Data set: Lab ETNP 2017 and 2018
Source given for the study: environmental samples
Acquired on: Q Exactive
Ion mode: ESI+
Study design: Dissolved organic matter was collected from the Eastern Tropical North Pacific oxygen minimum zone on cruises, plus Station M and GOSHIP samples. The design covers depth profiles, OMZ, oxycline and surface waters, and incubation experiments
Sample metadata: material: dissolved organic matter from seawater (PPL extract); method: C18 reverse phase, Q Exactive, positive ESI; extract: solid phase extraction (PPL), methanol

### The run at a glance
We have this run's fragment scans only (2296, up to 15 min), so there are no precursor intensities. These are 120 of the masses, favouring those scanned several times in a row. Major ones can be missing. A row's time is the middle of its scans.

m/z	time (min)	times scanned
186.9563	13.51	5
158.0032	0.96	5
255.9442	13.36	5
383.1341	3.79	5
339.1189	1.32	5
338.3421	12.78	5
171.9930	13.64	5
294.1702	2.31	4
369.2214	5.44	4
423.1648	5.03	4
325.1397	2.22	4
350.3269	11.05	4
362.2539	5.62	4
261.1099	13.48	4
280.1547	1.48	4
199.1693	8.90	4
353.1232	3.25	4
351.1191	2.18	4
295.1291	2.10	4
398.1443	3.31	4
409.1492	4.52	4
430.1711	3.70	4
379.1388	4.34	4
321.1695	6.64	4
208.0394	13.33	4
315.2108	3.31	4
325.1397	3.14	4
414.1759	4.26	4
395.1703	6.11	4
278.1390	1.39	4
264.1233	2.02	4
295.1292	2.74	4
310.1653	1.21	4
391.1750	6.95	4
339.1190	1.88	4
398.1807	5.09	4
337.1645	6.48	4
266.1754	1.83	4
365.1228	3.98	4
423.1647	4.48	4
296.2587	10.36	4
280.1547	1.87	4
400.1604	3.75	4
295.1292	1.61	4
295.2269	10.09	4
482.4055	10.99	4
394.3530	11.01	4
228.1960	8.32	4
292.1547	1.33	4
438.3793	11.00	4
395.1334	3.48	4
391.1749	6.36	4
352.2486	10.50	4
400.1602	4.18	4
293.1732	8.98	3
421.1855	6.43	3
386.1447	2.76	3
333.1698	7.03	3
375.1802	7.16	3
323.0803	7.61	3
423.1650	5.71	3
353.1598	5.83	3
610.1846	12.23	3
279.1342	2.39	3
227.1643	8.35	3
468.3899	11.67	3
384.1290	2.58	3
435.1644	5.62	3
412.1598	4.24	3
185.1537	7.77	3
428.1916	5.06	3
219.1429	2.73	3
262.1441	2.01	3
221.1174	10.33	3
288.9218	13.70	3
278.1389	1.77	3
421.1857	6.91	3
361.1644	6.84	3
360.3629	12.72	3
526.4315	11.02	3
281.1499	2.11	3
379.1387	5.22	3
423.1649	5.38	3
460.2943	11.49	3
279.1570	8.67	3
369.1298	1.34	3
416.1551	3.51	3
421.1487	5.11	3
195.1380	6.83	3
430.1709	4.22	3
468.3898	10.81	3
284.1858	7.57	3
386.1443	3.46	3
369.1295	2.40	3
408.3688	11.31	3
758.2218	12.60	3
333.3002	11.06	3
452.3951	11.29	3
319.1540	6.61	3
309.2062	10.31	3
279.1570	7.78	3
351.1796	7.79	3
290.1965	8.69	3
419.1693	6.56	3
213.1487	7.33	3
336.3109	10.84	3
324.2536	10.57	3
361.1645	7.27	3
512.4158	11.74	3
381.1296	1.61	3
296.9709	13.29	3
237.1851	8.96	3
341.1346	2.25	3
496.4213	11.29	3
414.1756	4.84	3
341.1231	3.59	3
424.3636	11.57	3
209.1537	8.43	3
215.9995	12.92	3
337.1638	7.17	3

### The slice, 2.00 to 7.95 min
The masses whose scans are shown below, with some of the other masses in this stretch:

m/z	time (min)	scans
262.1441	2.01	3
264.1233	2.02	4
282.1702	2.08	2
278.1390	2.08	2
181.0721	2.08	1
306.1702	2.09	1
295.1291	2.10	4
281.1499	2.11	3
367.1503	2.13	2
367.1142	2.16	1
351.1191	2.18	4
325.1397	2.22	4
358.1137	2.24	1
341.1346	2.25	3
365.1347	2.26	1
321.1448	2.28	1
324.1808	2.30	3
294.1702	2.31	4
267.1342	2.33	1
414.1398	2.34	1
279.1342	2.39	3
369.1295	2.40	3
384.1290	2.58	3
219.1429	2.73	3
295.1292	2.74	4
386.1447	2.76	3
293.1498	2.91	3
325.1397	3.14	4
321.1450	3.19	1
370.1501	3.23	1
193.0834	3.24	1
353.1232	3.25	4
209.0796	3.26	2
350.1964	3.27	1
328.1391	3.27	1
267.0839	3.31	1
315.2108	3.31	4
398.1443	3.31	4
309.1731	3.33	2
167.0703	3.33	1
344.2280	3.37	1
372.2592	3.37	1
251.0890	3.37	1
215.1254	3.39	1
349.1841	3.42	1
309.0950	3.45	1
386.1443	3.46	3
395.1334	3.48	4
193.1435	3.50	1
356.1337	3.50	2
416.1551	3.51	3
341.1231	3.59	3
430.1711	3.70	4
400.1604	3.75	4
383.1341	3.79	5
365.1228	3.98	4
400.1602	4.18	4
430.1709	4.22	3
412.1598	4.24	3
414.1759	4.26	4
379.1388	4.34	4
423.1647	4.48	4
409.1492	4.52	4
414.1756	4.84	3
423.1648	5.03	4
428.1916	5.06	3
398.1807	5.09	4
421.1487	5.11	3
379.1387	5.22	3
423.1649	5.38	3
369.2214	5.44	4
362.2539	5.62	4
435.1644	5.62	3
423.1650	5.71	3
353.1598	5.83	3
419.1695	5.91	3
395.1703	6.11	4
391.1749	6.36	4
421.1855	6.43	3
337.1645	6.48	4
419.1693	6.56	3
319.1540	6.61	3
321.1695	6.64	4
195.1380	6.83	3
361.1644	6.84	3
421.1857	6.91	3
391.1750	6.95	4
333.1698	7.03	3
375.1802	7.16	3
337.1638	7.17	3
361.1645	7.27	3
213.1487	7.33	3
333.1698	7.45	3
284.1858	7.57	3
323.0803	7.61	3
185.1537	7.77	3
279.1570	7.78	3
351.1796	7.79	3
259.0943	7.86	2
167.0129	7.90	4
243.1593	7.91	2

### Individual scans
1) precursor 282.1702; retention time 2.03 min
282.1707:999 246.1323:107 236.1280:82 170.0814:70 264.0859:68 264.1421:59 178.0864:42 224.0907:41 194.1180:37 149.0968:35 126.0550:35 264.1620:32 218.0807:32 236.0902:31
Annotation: Ion C15H24NO4+, likely [M+H]+ of C15H23NO4; structure open.
Peaks: 282.1707: C15H24NO4+ (precursor); 236.1280: C13H18NO3+ (C2H6O lost); 194.1180: C11H16NO2+ (C4H8O2 lost); 178.0864: C10H12NO2+; 170.0814: C8H12NO3+; 149.0968: C10H13O+; 126.0550: C6H8NO2+

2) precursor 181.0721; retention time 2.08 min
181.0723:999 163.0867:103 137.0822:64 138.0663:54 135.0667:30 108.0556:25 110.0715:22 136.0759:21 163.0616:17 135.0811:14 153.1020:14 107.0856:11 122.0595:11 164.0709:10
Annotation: Ion C7H9N4O2+, likely [M+H]+ of C7H8N4O2; structure open.
Structure candidates for C7H8N4O2 [M+H]+, most likely first: Theobromine, Cn1cnc2c1c(=O)[nH]c(=O)n2C (0.13); something else (0.87)
Peaks: 181.0723: C7H9N4O2+ (precursor); 163.0616: C7H7N4O+ (H2O lost); 138.0663: C6H8N3O+ (HNCO lost); 137.0822: C6H9N4+ (CO2 lost); 135.0667: C6H7N4+ (CH2O2 lost); 110.0715: C5H8N3+ (C2HNO2 lost); 108.0556: C5H6N3+ (C2H3NO2 lost)

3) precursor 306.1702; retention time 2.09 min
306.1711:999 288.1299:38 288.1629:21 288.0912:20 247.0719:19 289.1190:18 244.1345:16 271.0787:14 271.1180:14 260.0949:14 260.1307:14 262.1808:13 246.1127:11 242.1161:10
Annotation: Tentative composition C17H24NO4+.

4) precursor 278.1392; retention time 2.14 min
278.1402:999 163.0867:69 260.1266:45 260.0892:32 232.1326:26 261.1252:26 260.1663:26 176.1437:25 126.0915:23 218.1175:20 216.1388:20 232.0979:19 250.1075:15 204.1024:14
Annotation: Ion C15H20NO4+, likely [M+H]+ of C15H19NO4; structure open.
Peaks: 278.1402: C15H20NO4+ (precursor); 250.1075: C13H16NO4+ (C2H4 lost); 232.1326: C14H18NO2+ (CH2O2 lost); 232.0979: C13H14NO3+ (C2H6O lost); 218.1175: C13H16NO2+ (C2H4O2 lost); 216.1388: C14H18NO+ (CH2O3 lost); 204.1024: C12H14NO2+ (C3H6O2 lost); 176.1437: C12H18N+; 126.0915: C7H12NO+

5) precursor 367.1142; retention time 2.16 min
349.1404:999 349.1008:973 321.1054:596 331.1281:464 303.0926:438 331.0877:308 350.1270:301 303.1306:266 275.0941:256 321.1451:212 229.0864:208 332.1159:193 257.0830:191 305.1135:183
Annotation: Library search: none. No confident formula.

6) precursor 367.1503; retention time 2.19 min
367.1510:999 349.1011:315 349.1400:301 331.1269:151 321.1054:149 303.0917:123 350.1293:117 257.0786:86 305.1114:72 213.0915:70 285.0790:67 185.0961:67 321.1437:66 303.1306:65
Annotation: Tentative composition C17H23N2O7+. This ion alone may not settle the call.

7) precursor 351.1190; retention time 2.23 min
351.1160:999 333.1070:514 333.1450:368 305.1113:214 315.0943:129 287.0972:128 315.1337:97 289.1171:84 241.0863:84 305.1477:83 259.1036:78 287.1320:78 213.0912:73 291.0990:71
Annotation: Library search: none. No confident formula. Neutral losses: C2H4O2 to 291.0990.

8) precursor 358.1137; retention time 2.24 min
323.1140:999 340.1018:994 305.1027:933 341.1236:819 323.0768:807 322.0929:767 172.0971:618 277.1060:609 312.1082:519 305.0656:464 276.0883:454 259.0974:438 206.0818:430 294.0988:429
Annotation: Tentative composition C15H20NO9+.
Peaks: 323.0768: C15H15O8+ (H2O + NH3 lost); 322.0929: C15H16NO7+ (2 H2O lost); 312.1082: C14H18NO7+ (CH2O2 lost); 305.0656: C15H13O7+ (2 H2O + NH3 lost); 206.0818: C11H12NO3+; 172.0971: C8H14NO3+

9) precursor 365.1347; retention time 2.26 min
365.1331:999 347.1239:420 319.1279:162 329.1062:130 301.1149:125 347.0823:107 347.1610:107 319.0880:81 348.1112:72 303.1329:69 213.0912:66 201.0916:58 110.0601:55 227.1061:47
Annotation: Ion formula C17H21N2O7+; adduct and structure open. This scan alone may not settle the call.
Peaks: 365.1331: C17H21N2O7+ (precursor); 347.1239: C17H19N2O6+ (H2O lost); 301.1149: C13H19NO7+•; 227.1061: C15H15O2+; 213.0912: C14H13O2+; 201.0916: C13H13O2+; 110.0601: C6H8NO+

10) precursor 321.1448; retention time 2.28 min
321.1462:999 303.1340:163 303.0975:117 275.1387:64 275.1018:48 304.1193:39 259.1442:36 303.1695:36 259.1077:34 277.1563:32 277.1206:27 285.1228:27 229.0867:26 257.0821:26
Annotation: Ion formula C16H21N2O5+; adduct and structure open. This scan alone may not settle the call.
Peaks: 321.1462: C16H21N2O5+ (precursor); 303.1340: C16H19N2O4+ (H2O lost); 285.1228: C16H17N2O3+ (2 H2O lost); 275.1387: C15H19N2O3+ (CH2O2 lost); 259.1442: C15H19N2O2+ (CH2O3 lost); 259.1077: C14H15N2O3+ (C2H6O2 lost); 229.0867: C14H13O3+ (C2H8N2O2 lost)

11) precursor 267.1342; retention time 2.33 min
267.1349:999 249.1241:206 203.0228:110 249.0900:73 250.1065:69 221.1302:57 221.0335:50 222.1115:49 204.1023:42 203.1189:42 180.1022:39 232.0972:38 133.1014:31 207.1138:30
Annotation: Tentative composition C13H19N2O4+.
Peaks: 267.1349: C13H19N2O4+ (precursor); 249.1241: C13H17N2O3+ (H2O lost); 232.0972: C13H14NO3+ (H2O + NH3 lost); 207.1138: C11H15N2O2+ (C2H4O2 lost); 204.1023: C12H14NO2+ (CH5NO2 lost); 203.1189: C12H15N2O+ (CH2O2 + H2O lost); 180.1022: C10H14NO2+ (C3H5NO2 lost); 133.1014: C10H13+

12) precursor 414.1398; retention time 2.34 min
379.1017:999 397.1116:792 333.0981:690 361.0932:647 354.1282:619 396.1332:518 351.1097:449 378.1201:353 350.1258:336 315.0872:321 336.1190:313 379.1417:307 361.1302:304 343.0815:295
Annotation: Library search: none. No confident formula. Neutral losses: H2O + NH3 to 379.1017.

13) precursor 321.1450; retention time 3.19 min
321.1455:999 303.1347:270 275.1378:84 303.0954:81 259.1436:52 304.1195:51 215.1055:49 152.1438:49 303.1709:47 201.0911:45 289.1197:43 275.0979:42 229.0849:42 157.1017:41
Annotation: Ion C16H21N2O5+, likely [M+H]+ of C16H20N2O5; structure open. This scan alone may not settle the call.
Structure candidates for C16H20N2O5 [M+H]+, most likely first: CC1CCC2C(OC(=O)C23CCN=N3)C(C)(O)C12C=CC(=O)O2 (0.12); CC1CCC2C(OC(=O)C23CCN=N3)C2(C)OC(=O)C=CC12O (0.05); something else (0.83)
Peaks: 321.1455: C16H21N2O5+ (precursor); 303.1347: C16H19N2O4+ (H2O lost); 259.1436: C15H19N2O2+ (CH2O3 lost); 201.0911: C13H13O2+; 157.1017: C12H13+; 152.1438: C10H18N+

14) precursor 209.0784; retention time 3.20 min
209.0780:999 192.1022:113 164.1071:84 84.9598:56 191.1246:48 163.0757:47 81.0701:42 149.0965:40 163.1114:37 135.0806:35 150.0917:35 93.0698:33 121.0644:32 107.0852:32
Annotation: Ion formula C9H14NaO4+; adduct and structure open. This ion alone may not settle the call.

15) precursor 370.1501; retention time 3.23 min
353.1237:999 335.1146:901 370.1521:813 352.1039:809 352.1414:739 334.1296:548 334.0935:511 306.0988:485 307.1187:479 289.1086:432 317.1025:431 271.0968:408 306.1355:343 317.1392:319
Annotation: Ion formula C17H24NO8+; adduct and structure open.

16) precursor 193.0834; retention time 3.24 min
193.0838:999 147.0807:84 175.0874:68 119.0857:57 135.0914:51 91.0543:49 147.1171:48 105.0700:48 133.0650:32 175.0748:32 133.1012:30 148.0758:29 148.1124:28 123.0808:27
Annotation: Tentative composition C9H14NaO3+.

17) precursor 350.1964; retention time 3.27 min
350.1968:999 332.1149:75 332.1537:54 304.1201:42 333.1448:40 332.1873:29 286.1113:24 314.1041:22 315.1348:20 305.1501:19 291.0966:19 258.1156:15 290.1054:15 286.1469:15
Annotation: Tentative composition C19H28NO5+. This scan alone may not settle the call.

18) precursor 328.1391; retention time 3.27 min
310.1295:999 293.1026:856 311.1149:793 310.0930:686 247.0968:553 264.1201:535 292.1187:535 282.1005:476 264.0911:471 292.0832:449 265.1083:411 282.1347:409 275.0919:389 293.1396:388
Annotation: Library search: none. No confident formula. Neutral losses: H2O to 310.1295, H2O + NH3 to 293.1026, 2 H2O to 292.1187, CH2O2 to 282.1347.

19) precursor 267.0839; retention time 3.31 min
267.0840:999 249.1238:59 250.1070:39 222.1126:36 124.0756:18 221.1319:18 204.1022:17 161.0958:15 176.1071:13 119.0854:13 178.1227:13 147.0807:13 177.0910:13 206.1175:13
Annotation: Tentative composition C11H16NaO6+. This ion alone may not settle the call.

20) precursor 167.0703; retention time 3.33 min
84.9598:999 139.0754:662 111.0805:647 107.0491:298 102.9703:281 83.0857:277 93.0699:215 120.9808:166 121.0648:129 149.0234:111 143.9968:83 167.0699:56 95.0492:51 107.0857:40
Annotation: Ion formula C9H11O3+; adduct and structure open.
Peaks: 167.0699: C9H11O3+ (precursor); 139.0754: C8H11O2+ (CO lost); 121.0648: C8H9O+ (CH2O2 lost); 111.0805: C7H11O+ (C2O2 lost); 107.0491: C7H7O+ (C2H4O2 lost); 95.0492: C6H7O+ (C3H4O2 lost); 93.0699: C7H9+ (C2H2O3 lost); 83.0857: C6H11+ (C3O3 lost)

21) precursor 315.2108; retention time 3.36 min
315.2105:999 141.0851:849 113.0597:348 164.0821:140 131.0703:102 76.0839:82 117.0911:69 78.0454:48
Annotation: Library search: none. No confident formula. Fragments with one fitting formula: 117.0911 C6H13O2+, 113.0597 C6H9O2+.

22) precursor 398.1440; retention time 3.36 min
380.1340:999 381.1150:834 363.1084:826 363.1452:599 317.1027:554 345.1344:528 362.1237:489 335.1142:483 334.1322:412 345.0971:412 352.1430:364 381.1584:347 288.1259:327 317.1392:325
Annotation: Ion formula C18H24NO9+; adduct and structure open.

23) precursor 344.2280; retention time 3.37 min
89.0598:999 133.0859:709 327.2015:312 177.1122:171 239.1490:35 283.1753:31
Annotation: [M+NH4]+ of C14H30O8: heptaethylene glycol, OCCOCCOCCOCCOCCOCCOCCO. Likely class: Organooxygen compounds.
Structure candidates for C14H30O8 [M+NH4]+, most likely first: heptaethylene glycol, OCCOCCOCCOCCOCCOCCOCCO (0.96); something else (0.04)
Peaks: 327.2015: C14H31O8+ (NH3 lost); 177.1122: C8H17O4+ from *CCOCCOCCOCCO; 133.0859: C6H13O3+ from *CCOCCOCCO; 89.0598: C4H9O2+ from *CCOCCO

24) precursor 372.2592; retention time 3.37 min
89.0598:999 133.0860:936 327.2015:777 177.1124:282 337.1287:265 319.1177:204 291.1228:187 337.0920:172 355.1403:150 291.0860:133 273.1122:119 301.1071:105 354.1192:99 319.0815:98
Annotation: Ion C16H38NO8+, likely [M+NH4]+ of C16H34O8; structure open. This scan alone may not settle the call.
Peaks: 327.2015: C14H31O8+ (C2H7N lost); 177.1124: C8H17O4+; 133.0860: C6H13O3+; 89.0598: C4H9O2+

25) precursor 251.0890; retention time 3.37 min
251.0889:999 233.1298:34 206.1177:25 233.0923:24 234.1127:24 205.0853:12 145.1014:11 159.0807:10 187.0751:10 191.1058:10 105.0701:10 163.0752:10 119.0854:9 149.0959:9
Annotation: Tentative composition C11H16NaO5+. This ion alone may not settle the call.

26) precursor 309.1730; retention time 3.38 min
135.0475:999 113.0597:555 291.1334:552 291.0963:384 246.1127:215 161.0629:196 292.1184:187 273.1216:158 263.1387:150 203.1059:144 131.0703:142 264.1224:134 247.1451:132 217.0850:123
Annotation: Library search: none. No confident formula. Fragments with one fitting formula: 131.0703 C6H11O3+.

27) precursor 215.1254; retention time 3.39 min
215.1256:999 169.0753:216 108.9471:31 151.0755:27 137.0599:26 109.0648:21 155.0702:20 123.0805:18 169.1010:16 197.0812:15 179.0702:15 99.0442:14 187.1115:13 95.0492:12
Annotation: Tentative composition C9H20NaO4+. This ion alone may not settle the call.

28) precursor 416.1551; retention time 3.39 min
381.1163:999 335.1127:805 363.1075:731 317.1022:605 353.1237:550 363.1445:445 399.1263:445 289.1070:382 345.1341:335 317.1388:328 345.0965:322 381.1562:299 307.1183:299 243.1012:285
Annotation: Ion C18H26NO10+, likely [M+NH4]+ of C18H22O10; structure open.
Peaks: 363.1075: C18H19O8+ (2 H2O + NH3 lost); 353.1237: C17H21O8+ (CH5NO2 lost); 345.0965: C18H17O7+; 335.1127: C17H19O7+; 317.1022: C17H17O6+; 307.1183: C16H19O6+; 289.1070: C16H17O5+; 243.1012: C15H15O3+

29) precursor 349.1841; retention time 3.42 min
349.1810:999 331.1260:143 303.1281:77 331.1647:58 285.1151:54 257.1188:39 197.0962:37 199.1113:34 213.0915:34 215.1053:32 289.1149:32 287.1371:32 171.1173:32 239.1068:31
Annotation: Appears at about the same time as scan 23, and together they fit one molecule, C14H30O8, as [M+NH4]+ there and [M+Na]+ here. Going by this scan only: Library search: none. No confident formula. Fragments with one fitting formula: 171.1173 C13H15+.

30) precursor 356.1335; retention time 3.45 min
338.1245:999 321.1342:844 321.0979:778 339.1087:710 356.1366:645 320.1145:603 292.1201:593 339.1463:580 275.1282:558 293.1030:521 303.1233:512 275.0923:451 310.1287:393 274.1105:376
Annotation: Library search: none. No confident formula. Neutral losses: CH2O2 to 310.1287.

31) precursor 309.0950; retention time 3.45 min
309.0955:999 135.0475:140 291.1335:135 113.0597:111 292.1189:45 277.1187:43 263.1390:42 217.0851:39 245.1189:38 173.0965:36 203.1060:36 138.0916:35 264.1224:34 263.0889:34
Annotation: Tentative composition C13H18NaO7+. This ion alone may not settle the call.

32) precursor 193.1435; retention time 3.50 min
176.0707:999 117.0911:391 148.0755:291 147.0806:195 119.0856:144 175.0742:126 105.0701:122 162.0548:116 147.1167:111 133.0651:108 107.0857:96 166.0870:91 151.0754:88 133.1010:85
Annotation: Ion C9H21O4+, likely [M+H]+ of C9H20O4; structure open. Much of the strong signal is not assigned to this ion.

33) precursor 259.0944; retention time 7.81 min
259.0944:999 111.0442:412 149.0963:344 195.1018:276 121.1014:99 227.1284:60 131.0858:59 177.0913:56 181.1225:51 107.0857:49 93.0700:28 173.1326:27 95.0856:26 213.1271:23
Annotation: Ion C13H16NaO4+, likely [M+Na]+ of C13H16O4; structure open. This scan alone may not settle the call.
Peaks: 259.0944: C13H16NaO4+ (precursor); 195.1018: C11H15O3+ (C2HNaO lost); 177.0913: C11H13O2+ (C2H3NaO2 lost); 149.0963: C10H13O+; 131.0858: C10H11+; 121.1014: C9H13+; 111.0442: C6H7O2+; 107.0857: C8H11+; 95.0856: C7H11+; 93.0700: C7H9+

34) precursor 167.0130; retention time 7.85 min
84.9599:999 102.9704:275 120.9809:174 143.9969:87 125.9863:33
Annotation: Reads as inorganic or metal-containing ion.

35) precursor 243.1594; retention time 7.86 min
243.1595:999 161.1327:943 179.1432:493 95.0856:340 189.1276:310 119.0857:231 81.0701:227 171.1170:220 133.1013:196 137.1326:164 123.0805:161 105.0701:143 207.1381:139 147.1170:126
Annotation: Ion C13H23O4+, likely [M+H]+ of C13H22O4; structure open. Likely class: Fatty Acyls.
Peaks: 243.1595: C13H23O4+ (precursor); 207.1381: C13H19O2+ (2 H2O lost); 189.1276: C13H17O+ (3 H2O lost); 179.1432: C12H19O+ (CH2O2 + H2O lost); 171.1170: C13H15+; 161.1327: C12H17+; 147.1170: C11H15+; 137.1326: C10H17+; 133.1013: C10H13+; 123.0805: C8H11O+; 119.0857: C9H11+; 105.0701: C8H9+; 95.0856: C7H11+; 81.0701: C6H9+

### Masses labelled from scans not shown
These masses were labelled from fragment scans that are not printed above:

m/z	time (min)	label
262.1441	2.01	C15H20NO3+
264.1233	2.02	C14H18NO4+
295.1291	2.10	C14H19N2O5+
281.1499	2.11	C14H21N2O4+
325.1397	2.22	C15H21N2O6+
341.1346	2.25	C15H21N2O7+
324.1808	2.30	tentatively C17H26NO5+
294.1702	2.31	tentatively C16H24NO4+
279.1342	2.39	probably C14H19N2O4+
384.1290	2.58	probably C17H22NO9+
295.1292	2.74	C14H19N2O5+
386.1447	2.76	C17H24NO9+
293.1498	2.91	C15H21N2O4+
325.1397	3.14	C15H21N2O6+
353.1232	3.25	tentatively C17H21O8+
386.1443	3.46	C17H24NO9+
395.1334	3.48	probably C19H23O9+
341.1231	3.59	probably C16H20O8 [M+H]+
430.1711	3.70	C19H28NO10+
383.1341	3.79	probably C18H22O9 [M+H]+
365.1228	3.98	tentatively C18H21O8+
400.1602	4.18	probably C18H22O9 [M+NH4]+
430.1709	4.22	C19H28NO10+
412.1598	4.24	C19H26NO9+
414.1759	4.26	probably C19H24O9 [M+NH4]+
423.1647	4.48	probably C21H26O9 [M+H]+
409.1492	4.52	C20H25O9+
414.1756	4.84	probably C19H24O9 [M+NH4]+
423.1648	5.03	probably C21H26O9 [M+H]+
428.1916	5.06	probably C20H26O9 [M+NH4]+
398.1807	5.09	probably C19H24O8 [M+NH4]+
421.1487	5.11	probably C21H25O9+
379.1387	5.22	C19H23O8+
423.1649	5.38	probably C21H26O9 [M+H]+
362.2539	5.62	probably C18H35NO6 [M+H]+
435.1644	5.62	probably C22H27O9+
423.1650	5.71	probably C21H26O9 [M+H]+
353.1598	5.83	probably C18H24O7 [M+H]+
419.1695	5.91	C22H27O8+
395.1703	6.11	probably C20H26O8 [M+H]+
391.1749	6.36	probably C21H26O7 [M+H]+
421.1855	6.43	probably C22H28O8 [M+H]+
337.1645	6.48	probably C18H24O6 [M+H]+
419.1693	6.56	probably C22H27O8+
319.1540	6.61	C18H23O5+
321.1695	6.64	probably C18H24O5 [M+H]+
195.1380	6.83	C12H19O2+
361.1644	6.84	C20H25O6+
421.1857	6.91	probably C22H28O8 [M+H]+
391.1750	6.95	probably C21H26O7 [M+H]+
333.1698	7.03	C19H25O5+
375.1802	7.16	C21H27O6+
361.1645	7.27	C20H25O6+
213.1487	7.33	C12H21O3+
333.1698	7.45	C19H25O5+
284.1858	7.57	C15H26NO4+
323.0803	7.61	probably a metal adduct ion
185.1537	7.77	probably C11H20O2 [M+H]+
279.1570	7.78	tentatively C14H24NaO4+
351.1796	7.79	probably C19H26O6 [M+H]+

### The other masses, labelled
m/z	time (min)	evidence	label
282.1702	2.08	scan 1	probably C15H23NO4 [M+H]+
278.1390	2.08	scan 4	probably C15H19NO4 [M+H]+
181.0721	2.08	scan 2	probably C7H8N4O2 [M+H]+
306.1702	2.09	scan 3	tentatively C17H24NO4+
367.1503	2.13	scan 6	tentatively C17H23N2O7+
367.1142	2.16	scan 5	not assigned
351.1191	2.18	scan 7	not assigned
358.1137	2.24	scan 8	tentatively C15H20NO9+
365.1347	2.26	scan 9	probably C17H21N2O7+
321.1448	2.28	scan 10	probably C16H21N2O5+
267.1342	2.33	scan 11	tentatively C13H19N2O4+
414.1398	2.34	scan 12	not assigned
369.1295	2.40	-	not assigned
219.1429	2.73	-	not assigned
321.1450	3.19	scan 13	probably C16H20N2O5 [M+H]+
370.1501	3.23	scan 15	probably C17H24NO8+
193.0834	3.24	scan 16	tentatively C9H14NaO3+
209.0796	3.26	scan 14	probably C9H14NaO4+
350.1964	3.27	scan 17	tentatively C19H28NO5+
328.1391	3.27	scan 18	not assigned
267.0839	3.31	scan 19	tentatively C11H16NaO6+
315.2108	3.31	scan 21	not assigned
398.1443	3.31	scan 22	probably C18H24NO9+
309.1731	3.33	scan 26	not assigned
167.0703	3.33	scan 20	C9H11O3+
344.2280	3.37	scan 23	heptaethylene glycol, C14H30O8 [M+NH4]+, usually a lab contaminant
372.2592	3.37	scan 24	probably C16H34O8 [M+NH4]+
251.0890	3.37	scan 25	tentatively C11H16NaO5+
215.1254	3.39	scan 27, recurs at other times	tentatively C9H20NaO4+ (perhaps background, or a peak's tail)
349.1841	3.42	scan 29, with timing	probably [M+Na]+ of the molecule that gives 344.2280 (heptaethylene glycol), usually a lab contaminant
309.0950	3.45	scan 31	tentatively C13H18NaO7+
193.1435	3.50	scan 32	probably C9H20O4 [M+H]+ (the spectrum may be mixed)
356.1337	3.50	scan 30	not assigned
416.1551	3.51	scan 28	probably C18H22O10 [M+NH4]+
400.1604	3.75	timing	probably [M+NH4]+ of the molecule that gives 383.1341 (C18H22O9)
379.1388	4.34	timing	probably [M+H-H2O]+ of the molecule that gives 414.1759 (C19H24O9)
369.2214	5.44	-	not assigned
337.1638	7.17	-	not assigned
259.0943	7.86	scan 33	probably C13H16O4 [M+Na]+
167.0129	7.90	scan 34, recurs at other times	probably an inorganic or metal-containing ion (perhaps background, or a peak's tail)
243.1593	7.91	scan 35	probably C13H22O4 [M+H]+

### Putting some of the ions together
- At 3.37 min, 2 masses probably come from one molecule, heptaethylene glycol (C14H30O8), usually a lab contaminant: 344.2280 [M+NH4]+ and 349.1841 [M+Na]+.
- At 3.79 min, 2 masses probably come from one molecule, C18H22O9: 383.1341 [M+H]+ and 400.1604 [M+NH4]+.
- At 4.26 min, 2 masses probably come from one molecule, C19H24O9: 414.1759 [M+NH4]+ and 379.1388 [M+H-H2O]+.